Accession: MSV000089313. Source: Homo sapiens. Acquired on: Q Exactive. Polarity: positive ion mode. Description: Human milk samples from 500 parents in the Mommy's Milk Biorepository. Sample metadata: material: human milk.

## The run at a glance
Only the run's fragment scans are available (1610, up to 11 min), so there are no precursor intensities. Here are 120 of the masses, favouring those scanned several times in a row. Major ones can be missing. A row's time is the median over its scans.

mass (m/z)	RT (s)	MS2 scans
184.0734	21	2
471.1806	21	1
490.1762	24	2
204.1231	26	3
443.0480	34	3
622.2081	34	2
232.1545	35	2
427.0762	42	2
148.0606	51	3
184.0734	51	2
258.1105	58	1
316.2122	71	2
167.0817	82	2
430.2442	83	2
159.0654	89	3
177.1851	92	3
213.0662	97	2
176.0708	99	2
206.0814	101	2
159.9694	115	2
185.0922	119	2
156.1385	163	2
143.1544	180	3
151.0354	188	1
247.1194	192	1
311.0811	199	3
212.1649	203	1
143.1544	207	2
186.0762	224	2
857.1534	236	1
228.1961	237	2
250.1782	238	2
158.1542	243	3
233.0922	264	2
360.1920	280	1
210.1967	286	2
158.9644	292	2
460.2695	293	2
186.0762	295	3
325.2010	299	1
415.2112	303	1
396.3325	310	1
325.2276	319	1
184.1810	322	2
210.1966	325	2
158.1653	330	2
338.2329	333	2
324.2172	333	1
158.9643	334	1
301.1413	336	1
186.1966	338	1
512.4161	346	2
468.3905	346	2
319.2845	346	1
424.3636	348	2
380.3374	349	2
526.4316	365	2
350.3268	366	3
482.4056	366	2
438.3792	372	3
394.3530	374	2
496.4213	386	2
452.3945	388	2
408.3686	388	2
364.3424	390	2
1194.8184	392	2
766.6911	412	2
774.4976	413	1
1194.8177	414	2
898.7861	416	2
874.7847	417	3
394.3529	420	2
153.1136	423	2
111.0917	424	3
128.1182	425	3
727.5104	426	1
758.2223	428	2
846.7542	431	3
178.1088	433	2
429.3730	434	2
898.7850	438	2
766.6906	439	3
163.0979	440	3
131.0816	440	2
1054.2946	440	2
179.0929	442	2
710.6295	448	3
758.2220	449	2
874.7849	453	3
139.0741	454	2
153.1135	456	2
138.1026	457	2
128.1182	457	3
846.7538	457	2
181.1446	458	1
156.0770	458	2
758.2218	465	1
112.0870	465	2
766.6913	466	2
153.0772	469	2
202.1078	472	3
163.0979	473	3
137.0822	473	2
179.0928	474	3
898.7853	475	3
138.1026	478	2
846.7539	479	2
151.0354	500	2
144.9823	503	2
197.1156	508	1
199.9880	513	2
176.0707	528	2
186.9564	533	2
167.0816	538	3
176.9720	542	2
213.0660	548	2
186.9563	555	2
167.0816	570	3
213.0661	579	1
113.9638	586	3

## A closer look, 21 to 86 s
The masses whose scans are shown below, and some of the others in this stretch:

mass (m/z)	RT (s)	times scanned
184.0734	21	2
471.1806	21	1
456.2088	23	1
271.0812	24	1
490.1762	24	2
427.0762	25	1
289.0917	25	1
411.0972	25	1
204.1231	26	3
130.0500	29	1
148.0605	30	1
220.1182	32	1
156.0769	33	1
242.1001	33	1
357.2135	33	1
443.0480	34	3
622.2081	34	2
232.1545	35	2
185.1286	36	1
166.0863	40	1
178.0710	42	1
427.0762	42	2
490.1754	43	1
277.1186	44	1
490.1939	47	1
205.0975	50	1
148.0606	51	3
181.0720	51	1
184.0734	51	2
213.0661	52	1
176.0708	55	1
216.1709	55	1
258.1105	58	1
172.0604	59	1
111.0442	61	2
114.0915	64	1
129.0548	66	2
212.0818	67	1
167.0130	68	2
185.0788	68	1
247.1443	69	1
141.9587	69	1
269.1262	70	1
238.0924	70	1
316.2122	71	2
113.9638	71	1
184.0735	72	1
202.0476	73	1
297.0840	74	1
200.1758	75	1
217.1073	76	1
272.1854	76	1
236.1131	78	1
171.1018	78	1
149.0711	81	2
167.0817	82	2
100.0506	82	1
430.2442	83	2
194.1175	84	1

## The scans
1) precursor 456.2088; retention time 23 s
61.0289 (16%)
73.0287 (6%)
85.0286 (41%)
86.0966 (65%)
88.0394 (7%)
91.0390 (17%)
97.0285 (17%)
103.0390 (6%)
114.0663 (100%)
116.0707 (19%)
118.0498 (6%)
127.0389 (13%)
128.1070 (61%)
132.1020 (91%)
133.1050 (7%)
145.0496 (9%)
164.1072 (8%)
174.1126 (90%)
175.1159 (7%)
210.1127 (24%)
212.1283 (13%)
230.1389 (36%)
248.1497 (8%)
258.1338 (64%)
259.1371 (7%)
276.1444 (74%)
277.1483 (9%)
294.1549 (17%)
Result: Likely formula C18H33NO12 ([M+H]+, ion C18H34NO12+).
Structure candidates for C18H33NO12 [M+H]+, most likely first:
  0.16 CC(C)CC(NC1OC(CO)C(OC2OC(CO)C(O)C(O)C2O)C(O)C1O)C(=O)O
  0.84 other
Peaks:
  294.1549 C12H24NO7+ (C6H10O5 lost)
  276.1444 C12H22NO6+ (C6H12O6 lost)
  258.1338 C12H20NO5+ (C6H14O7 lost)
  248.1497 C11H22NO5+
  230.1389 C11H20NO4+
  212.1283 C11H18NO3+
  210.1127 C11H16NO3+
  174.1126 C8H16NO3+
  164.1072 C10H14NO+
  145.0496 C6H9O4+
  132.1020 C6H14NO2+
  128.1070 C7H14NO+
  127.0389 C6H7O3+
  118.0498 C4H8NO3+
  103.0390 C4H7O3+
  97.0285 C5H5O2+
  91.0390 C3H7O3+
  88.0394 C3H6NO2+
  86.0966 C5H12N+
  85.0286 C4H5O2+
  73.0287 C3H5O2+
  61.0289 C2H5O2+

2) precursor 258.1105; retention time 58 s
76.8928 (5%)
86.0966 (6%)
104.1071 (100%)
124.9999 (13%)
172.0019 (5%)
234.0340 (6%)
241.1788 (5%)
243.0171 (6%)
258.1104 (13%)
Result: Small ions: 104.1071 C5H14NO+, 86.0966 C5H12N+. Formula candidates: C8H21NO6P+ 0.41. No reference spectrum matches.

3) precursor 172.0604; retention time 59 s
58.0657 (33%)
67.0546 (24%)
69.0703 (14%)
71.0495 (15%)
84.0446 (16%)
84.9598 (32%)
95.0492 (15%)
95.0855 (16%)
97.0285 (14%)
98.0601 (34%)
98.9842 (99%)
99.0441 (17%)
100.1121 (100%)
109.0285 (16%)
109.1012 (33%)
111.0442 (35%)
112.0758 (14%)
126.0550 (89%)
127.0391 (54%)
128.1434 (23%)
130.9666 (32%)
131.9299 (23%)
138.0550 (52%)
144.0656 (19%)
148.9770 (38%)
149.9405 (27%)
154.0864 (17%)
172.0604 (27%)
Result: Ion formula C7H10NO4+; adduct and structure open. This scan alone may not settle the call.

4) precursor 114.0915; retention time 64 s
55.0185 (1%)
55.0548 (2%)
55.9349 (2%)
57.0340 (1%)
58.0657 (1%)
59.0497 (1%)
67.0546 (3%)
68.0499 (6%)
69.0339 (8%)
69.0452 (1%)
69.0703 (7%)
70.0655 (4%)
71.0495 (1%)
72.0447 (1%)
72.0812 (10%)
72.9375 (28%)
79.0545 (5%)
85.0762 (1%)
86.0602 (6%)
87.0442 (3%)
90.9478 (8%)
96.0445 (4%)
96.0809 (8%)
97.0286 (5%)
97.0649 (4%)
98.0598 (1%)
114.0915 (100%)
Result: Likely formula C6H11NO ([M+H]+, ion C6H12NO+).
Structure candidates for C6H11NO [M+H]+, most likely first:
  0.13 Caprolactam, OC1=NCCCCC1
  0.05 3-iminohexan-2-one, CCCC(=N)C(C)=O
  0.82 other
Peaks:
  114.0915 precursor
  98.0598 C5H8NO+ (CH4 lost)
  97.0649 C6H9O+ (NH3 lost)
  96.0809 C6H10N+ (H2O lost)
  86.0602 C4H8NO+ (C2H4 lost)
  79.0545 C6H7+ (H2O + NH3 lost)
  72.0812 C4H10N+ (C2H2O lost)
  72.0447 C3H6NO+ (C3H6 lost)
  71.0495 C4H7O+ (C2H5N lost)
  70.0655 C4H8N+ (C2H4O lost)
  69.0703 C5H9+ (CH3NO lost)
  69.0339 C4H5O+ (C2H7N lost)
  68.0499 C4H6N+ (C2H6O lost)
  67.0546 C5H7+ (CH5NO lost)
  59.0497 C3H7O+ (C3H5N lost)
  58.0657 C3H8N+ (C3H4O lost)
  57.0340 C3H5O+ (C3H7N lost)
  55.0548 C4H7+ (C2H5NO lost)
  55.0185 C3H3O+ (C3H9N lost)

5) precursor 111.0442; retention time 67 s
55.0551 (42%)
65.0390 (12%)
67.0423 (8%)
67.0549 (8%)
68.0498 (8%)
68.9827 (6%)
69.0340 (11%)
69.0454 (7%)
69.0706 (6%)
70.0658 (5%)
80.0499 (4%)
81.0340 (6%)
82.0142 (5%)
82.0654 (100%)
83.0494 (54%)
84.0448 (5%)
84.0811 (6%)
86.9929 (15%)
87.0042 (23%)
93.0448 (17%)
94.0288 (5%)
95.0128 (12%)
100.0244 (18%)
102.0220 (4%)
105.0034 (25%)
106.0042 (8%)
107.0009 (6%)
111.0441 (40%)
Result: Likely formula C6H6O2 ([M+H]+, ion C6H7O2+).

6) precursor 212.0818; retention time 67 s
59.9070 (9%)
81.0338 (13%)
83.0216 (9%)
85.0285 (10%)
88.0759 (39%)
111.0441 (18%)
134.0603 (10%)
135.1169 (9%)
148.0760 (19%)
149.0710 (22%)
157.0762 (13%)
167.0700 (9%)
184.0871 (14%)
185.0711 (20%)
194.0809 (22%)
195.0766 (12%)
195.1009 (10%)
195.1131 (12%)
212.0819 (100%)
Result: Best ion formula, uncertain: C12H10N3O+.

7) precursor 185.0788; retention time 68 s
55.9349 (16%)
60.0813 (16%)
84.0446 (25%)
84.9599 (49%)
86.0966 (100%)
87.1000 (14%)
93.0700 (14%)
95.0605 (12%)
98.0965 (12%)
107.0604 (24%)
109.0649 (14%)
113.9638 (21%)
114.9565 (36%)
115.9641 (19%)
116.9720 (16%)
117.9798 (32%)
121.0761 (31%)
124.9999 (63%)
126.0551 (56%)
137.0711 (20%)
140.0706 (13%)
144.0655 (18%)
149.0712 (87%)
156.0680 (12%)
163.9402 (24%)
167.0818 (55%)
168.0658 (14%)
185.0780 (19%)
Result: Small ions: 144.0655 C6H10NO3+, 140.0706 C7H10NO2+, 137.0711 C7H9N2O+, 126.0551 C6H8NO2+, 121.0761 C7H9N2+, 107.0604 C6H7N2+, 95.0605 C5H7N2+. No formula scored well. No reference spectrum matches.

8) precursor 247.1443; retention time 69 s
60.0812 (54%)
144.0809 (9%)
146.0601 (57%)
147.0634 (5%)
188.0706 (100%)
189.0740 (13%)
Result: Hypaphorine, C14H18N2O2, [M+H]+, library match (level 2). SMILES [N+](C)(C)(C)C(Cc1c[nH]c2ccccc12)C(=O)[O-].
Peaks:
  188.0706 C11H10NO2+ (C3H9N lost)
  146.0601 C9H8NO+ (C5H11NO lost)
  144.0809 C10H10N+ (C4H9NO2 lost)
  60.0812 C3H10N+ protonated trimethylamine

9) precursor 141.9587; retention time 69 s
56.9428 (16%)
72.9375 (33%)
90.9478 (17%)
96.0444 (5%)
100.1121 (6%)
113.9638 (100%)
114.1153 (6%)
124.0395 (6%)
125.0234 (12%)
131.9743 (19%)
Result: Likely inorganic or metal-containing ion.

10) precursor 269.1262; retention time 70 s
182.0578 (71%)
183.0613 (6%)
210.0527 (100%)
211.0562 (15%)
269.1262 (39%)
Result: Appears at about the same time as scan 8, and the two masses fit one molecule, C14H18N2O2, as [M+H]+ there and [M+Na]+ here. [M+Na]+ of C14H18N2O2, probably Hypaphorine, C[N+](C)(C)C(Cc1c[nH]c2ccccc12)C(=O)O.
Structure candidates, most likely first:
  0.81 Hypaphorine, C[N+](C)(C)C(Cc1c[nH]c2ccccc12)C(=O)O as [M+Na]+
  0.07 3-(1H-indol-3-yl)-2-(propylamino)propanoic acid, CCCNC(Cc1c[nH]c2ccccc12)C(=O)O as [M+Na]+
  0.12 other
Peaks:
  269.1262 precursor
  210.0527 C11H9NNaO2+ (C3H9N lost)
  182.0578 C10H9NNaO+ (C4H9NO lost)

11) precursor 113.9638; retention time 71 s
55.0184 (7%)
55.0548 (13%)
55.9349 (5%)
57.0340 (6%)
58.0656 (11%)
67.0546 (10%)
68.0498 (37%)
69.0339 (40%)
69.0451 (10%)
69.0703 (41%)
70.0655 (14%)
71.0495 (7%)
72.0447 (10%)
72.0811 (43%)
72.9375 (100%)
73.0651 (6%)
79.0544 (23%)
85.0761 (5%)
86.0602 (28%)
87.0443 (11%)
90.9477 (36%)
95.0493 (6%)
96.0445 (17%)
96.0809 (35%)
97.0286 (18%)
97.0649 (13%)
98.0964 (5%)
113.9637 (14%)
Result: Probably not a sample metabolite as such: iron adduct ion, FeC2H4NO+. This scan alone may not settle the call.

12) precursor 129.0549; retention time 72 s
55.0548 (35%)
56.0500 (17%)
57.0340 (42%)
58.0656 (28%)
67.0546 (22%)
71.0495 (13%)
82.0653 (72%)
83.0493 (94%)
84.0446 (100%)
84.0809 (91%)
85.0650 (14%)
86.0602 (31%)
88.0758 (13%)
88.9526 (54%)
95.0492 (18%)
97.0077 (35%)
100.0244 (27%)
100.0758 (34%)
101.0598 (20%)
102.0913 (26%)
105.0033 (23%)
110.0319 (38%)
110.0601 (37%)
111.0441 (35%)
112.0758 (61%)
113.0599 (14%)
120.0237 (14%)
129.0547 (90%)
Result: Precursor loses H2O to 111.0441, CO to 101.0598, CH2O2 to 83.0493, C2H2O3 to 55.0548. Small ions: 113.0599 C6H9O2+, 111.0441 C6H7O2+, 101.0598 C5H9O2+, 95.0492 C6H7O+, 85.0650 C5H9O+, 84.0446 C4H6NO+, 83.0493 C5H7O+, 71.0495 C4H7O+, 67.0546 C5H7+. No formula scored well. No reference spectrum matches.

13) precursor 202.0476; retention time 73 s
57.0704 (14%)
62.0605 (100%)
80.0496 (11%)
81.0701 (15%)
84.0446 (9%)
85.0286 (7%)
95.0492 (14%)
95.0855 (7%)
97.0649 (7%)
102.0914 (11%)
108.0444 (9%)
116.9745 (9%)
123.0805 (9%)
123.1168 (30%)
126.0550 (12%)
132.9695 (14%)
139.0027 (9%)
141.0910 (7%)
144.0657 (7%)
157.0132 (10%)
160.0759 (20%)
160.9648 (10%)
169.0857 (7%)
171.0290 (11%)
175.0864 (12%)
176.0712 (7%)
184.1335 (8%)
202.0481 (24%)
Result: Ion formula C9H9NNaO3+; adduct and structure open. Another ion of the same compound would help confirm this.

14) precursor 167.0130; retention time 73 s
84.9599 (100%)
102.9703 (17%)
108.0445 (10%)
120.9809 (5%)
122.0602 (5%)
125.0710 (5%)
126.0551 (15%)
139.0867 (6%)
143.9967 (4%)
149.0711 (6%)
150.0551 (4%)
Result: Probably not a sample metabolite as such: calcium adduct ion, CaC5H7N2O2+.

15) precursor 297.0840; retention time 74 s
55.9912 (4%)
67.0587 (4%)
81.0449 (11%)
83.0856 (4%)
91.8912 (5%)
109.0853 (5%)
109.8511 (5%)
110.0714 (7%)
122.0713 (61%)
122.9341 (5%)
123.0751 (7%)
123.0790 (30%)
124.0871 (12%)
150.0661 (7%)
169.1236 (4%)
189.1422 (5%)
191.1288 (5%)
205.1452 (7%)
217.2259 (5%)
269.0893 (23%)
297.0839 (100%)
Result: [M+H]+ of C12H16N4OS2; best candidate, uncertain: Cc1ncc(Cn2c(C)c(CCO)sc2=S)c(N)n1.
Structure candidates for C12H16N4OS2 [M+H]+, most likely first:
  0.67 Cc1ncc(Cn2c(C)c(CCO)sc2=S)c(N)n1
  0.33 other
Peaks:
  297.0839 precursor
  269.0893 C11H17N4S2+ (CO lost)
  205.1452 C11H17N4+ (COS2 lost)
  191.1288 C10H15N4+ (C2H2OS2 lost)
  150.0661 C7H8N3O+ (C5H9NS2 lost)
  124.0871 C6H10N3+ (C6H7NOS2 lost)
  123.0790 C6H9N3+•
  122.0713 C6H8N3+ (C6H9NOS2 lost)
  110.0714 C5H8N3+ (C7H9NOS2 lost)
  83.0856 C6H11+
  81.0449 C4H5N2+

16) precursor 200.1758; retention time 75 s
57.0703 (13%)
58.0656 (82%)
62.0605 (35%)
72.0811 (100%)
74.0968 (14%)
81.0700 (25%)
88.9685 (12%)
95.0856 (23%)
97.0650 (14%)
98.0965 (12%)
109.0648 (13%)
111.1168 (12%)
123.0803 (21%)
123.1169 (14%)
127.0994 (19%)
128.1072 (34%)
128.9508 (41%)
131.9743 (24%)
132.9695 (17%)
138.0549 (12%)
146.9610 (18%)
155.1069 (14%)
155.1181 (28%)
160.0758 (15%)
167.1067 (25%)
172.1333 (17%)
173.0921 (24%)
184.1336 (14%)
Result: Best ion formula, uncertain: C10H22N3O+.
Peaks:
  155.1181 C8H15N2O+ (C2H7N lost)
  128.1072 C7H14NO+ (C3H8N2 lost)
  123.1169 C9H15+ (CH7N3O lost)
  111.1168 C8H15+ (C2H7N3O lost)
  109.0648 C7H9O+
  98.0965 C6H12N+ (C4H10N2O lost)
  97.0650 C6H9O+ (C4H13N3 lost)
  95.0856 C7H11+ (C3H11N3O lost)
  81.0700 C6H9+ (C4H13N3O lost)
  74.0968 C4H12N+ (C6H10N2O lost)
  72.0811 C4H10N+ (C6H12N2O lost)
  62.0605 C2H8NO+ (C8H14N2 lost)
  58.0656 C3H8N+ (C7H14N2O lost)
  57.0703 C4H9+ (C6H13N3O lost)

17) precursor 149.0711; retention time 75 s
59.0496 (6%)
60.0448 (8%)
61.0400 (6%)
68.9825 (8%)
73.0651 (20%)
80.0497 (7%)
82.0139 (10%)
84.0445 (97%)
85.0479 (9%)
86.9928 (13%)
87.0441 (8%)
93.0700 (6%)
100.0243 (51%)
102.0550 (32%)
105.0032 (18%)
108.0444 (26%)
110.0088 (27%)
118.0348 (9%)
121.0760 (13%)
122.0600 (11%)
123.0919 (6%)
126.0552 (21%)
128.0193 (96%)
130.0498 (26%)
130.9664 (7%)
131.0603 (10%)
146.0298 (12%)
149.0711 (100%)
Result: Ion formula C8H9N2O+; adduct and structure open. This scan alone may not settle the call.

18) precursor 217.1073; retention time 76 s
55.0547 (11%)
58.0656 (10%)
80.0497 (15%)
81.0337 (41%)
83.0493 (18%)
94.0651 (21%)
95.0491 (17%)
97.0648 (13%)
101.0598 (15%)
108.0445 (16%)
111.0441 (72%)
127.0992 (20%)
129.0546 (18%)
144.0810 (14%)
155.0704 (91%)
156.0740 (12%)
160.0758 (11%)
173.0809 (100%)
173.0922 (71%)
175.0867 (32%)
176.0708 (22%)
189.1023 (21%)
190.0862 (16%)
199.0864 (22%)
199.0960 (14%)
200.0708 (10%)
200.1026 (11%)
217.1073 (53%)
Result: Best ion formula, uncertain: C10H17O5+.
Peaks:
  217.1073 precursor
  199.0960 C10H15O4+ (H2O lost)
  173.0809 C8H13O4+ (C2H4O lost)
  155.0704 C8H11O3+ (C2H6O2 lost)
  129.0546 C6H9O3+ (C4H8O2 lost)
  111.0441 C6H7O2+ (C4H10O3 lost)
  101.0598 C5H9O2+ (C5H8O3 lost)
  97.0648 C6H9O+ (C4H8O4 lost)
  95.0491 C6H7O+ (C4H10O4 lost)
  83.0493 C5H7O+ (C5H10O4 lost)
  81.0337 C5H5O+ (C5H12O4 lost)
  55.0547 C4H7+ (C6H10O5 lost)

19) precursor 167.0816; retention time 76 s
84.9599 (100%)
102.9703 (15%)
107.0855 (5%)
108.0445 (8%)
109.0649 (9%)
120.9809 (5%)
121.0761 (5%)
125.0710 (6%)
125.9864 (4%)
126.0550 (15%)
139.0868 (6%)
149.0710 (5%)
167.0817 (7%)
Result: Likely formula C8H10N2O2 ([M+H]+, ion C8H11N2O2+). Some main peaks are unassigned, so the spectrum may be mixed.

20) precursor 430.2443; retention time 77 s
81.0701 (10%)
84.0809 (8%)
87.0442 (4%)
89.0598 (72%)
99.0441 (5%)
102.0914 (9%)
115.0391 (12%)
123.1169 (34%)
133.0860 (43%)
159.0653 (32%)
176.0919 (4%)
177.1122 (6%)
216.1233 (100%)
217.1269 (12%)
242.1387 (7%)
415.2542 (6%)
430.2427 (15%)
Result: Likely formula C21H35NO8 ([M+H]+, ion C21H36NO8+).
Structure candidates for C21H35NO8 [M+H]+, most likely first:
  0.51 COC(=O)CCC(=O)OCCN1C(C)(C)CC(OC(=O)CCC(=O)OC)CC1(C)C
  0.49 other
Peaks:
  430.2427 precursor
  242.1387 C12H20NO4+ (C9H16O4 lost)
  216.1233 C10H18NO4+
  177.1122 C8H17O4+
  176.0919 C7H14NO4+
  159.0653 C7H11O4+
  133.0860 C6H13O3+
  123.1169 C9H15+
  115.0391 C5H7O3+
  102.0914 C5H12NO+
  99.0441 C5H7O2+
  89.0598 C4H9O2+
  87.0442 C4H7O2+
  84.0809 C5H10N+
  81.0701 C6H9+

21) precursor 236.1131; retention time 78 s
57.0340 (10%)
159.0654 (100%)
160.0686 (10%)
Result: [M+NH4]+ of C9H14O6, probably triacetin, CC(=O)OCC(COC(C)=O)OC(C)=O.
Structure candidates for C9H14O6 [M+NH4]+, most likely first:
  0.89 triacetin, CC(=O)OCC(COC(C)=O)OC(C)=O
  0.11 other
Peaks:
  159.0654 C7H11O4+ (C2H7NO2 lost)
  57.0340 C3H5O+ (C6H13NO5 lost)

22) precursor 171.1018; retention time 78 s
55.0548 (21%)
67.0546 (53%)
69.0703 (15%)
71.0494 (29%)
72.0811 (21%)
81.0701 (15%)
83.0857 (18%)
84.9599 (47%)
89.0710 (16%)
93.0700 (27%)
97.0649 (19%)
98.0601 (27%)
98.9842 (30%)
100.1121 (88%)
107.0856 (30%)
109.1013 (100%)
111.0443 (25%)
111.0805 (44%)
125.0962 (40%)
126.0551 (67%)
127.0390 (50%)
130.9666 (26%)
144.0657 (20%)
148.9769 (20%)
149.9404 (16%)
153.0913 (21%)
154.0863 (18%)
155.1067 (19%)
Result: Likely formula C9H14O3 ([M+H]+, ion C9H15O3+).
Peaks:
  153.0913 C9H13O2+ (H2O lost)
  127.0390 C6H7O3+ (C3H8 lost)
  125.0962 C8H13O+ (CH2O2 lost)
  111.0805 C7H11O+ (C2H4O2 lost)
  111.0443 C6H7O2+ (C3H8O lost)
  109.1013 C8H13+ (CH2O3 lost)
  107.0856 C8H11+ (CH2O2 + H2O lost)
  97.0649 C6H9O+ (C3H6O2 lost)
  93.0700 C7H9+ (C2H6O3 lost)
  83.0857 C6H11+ (C3H4O3 lost)
  81.0701 C6H9+ (C3H6O3 lost)
  71.0494 C4H7O+ (C5H8O2 lost)
  69.0703 C5H9+ (C4H6O3 lost)
  67.0546 C5H7+ (C4H8O3 lost)
  55.0548 C4H7+ (C5H8O3 lost)

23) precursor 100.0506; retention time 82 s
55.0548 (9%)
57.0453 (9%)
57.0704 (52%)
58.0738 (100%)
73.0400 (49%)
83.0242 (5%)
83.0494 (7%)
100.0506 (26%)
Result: Likely formula C3H5N3O ([M+H]+, ion C3H6N3O+). Some main peaks are unassigned, so the spectrum may be mixed.

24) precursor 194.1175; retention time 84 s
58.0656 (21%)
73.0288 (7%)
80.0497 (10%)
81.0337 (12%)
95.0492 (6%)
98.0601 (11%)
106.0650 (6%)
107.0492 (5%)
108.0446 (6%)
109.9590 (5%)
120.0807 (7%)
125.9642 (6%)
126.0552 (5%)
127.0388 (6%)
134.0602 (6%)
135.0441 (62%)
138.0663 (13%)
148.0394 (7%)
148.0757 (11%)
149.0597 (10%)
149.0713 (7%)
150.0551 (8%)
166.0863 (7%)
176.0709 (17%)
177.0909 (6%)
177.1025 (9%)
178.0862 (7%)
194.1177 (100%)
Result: Likely formula C11H15NO2 ([M+H]+, ion C11H16NO2+).
Structure candidates, most likely first:
  0.17 isoproterenol, CC(C)NCC(O)c1ccc(O)c(O)c1 as [M+H-H2O]+
  0.08 1,3-Benzodioxolylbutanamine, CCC(N)Cc1ccc2c(c1)OCO2 as [M+H]+
  0.75 other
Peaks:
  194.1177 precursor
  178.0862 C10H12NO2+ (CH4 lost)
  177.0909 C11H13O2+ (NH3 lost)
  166.0863 C9H12NO2+ (C2H4 lost)
  150.0551 C8H8NO2+ (C3H8 lost)
  149.0597 C9H9O2+ (C2H7N lost)
  148.0757 C9H10NO+ (C2H6O lost)
  135.0441 C8H7O2+ (C3H9N lost)
  134.0602 C8H8NO+ (C3H8O lost)
  126.0552 C6H8NO2+ (C5H8 lost)
  120.0807 C8H10N+ (C3H6O2 lost)
  108.0446 C6H6NO+ (C5H10O lost)
  107.0492 C7H7O+ (C4H9NO lost)
  106.0650 C7H8N+ (C4H8O2 lost)
  98.0601 C5H8NO+ (C6H8O lost)
  95.0492 C6H7O+ (C5H9NO lost)
  81.0337 C5H5O+ (C6H11NO lost)
  80.0497 C5H6N+ (C6H10O2 lost)
  73.0288 C3H5O2+ (C8H11N lost)
  58.0656 C3H8N+ (C8H8O2 lost)

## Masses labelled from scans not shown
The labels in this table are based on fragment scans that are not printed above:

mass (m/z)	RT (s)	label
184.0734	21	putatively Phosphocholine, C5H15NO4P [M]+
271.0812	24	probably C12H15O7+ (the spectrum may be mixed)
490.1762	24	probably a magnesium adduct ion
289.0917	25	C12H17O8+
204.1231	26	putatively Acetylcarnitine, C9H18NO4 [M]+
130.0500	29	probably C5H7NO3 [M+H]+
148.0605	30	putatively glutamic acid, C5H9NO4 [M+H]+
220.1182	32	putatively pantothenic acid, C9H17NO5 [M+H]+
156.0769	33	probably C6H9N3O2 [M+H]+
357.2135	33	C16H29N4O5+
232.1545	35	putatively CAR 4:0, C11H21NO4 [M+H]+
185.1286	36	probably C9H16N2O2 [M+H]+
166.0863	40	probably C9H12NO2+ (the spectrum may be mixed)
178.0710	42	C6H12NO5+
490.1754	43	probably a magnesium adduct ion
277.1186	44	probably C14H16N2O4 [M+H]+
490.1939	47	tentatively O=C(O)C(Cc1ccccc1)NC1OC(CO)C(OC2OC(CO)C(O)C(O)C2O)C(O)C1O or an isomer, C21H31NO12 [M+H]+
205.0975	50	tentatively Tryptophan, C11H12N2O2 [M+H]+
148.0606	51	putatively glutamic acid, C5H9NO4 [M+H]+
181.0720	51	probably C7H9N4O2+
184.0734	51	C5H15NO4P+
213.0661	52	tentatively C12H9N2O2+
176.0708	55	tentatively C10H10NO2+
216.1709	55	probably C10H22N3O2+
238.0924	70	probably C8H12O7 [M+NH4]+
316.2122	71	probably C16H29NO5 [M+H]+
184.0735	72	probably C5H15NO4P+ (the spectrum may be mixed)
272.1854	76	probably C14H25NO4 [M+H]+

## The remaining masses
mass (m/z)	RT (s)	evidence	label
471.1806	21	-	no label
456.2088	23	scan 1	probably C18H33NO12 [M+H]+
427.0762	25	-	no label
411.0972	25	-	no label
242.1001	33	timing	probably [M+Na]+ of the molecule that gives 220.1182 (putatively pantothenic acid)
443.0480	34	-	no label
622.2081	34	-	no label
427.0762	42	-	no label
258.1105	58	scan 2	no label
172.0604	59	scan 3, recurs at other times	probably C7H10NO4+ (perhaps background, or a peak's tail)
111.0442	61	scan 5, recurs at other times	probably C6H6O2 [M+H]+ (perhaps background, or a peak's tail)
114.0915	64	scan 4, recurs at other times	probably C6H11NO [M+H]+ (perhaps background, or a peak's tail)
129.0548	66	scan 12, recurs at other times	no label (perhaps background, or a peak's tail)
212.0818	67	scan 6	tentatively C12H10N3O+
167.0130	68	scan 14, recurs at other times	probably a calcium adduct ion (perhaps background, or a peak's tail)
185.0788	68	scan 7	no label
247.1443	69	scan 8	putatively Hypaphorine, C14H18N2O2 [M+H]+
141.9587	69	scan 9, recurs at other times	probably an inorganic or metal-containing ion (perhaps background, or a peak's tail)
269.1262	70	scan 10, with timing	probably [M+Na]+ of the molecule that gives 247.1443 (putatively Hypaphorine)
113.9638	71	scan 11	probably an iron adduct ion
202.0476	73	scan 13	probably C9H9NNaO3+
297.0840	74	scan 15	tentatively Cc1ncc(Cn2c(C)c(CCO)sc2=S)c(N)n1, C12H16N4OS2 [M+H]+
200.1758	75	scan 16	tentatively C10H22N3O+
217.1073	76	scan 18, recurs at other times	tentatively C10H17O5+ (perhaps background, or a peak's tail)
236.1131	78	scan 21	likely triacetin, C9H14O6 [M+NH4]+
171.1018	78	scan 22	probably C9H14O3 [M+H]+
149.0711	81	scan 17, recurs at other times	probably C8H9N2O+ (perhaps background, or a peak's tail)
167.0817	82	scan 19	probably C8H10N2O2 [M+H]+ (the spectrum may be mixed)
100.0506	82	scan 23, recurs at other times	probably C3H5N3O [M+H]+ (the spectrum may be mixed) (perhaps background, or a peak's tail)
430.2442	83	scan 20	probably C21H35NO8 [M+H]+
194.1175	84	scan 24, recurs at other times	probably C11H15NO2 [M+H]+ (perhaps background, or a peak's tail)

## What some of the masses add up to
- At 32 s, 2 masses probably come from one molecule, putatively pantothenic acid (C9H17NO5): 220.1182 [M+H]+ and 242.1001 [M+Na]+.
- At 69 s, 2 masses probably come from one molecule, putatively Hypaphorine (C14H18N2O2): 247.1443 [M+H]+ and 269.1262 [M+Na]+.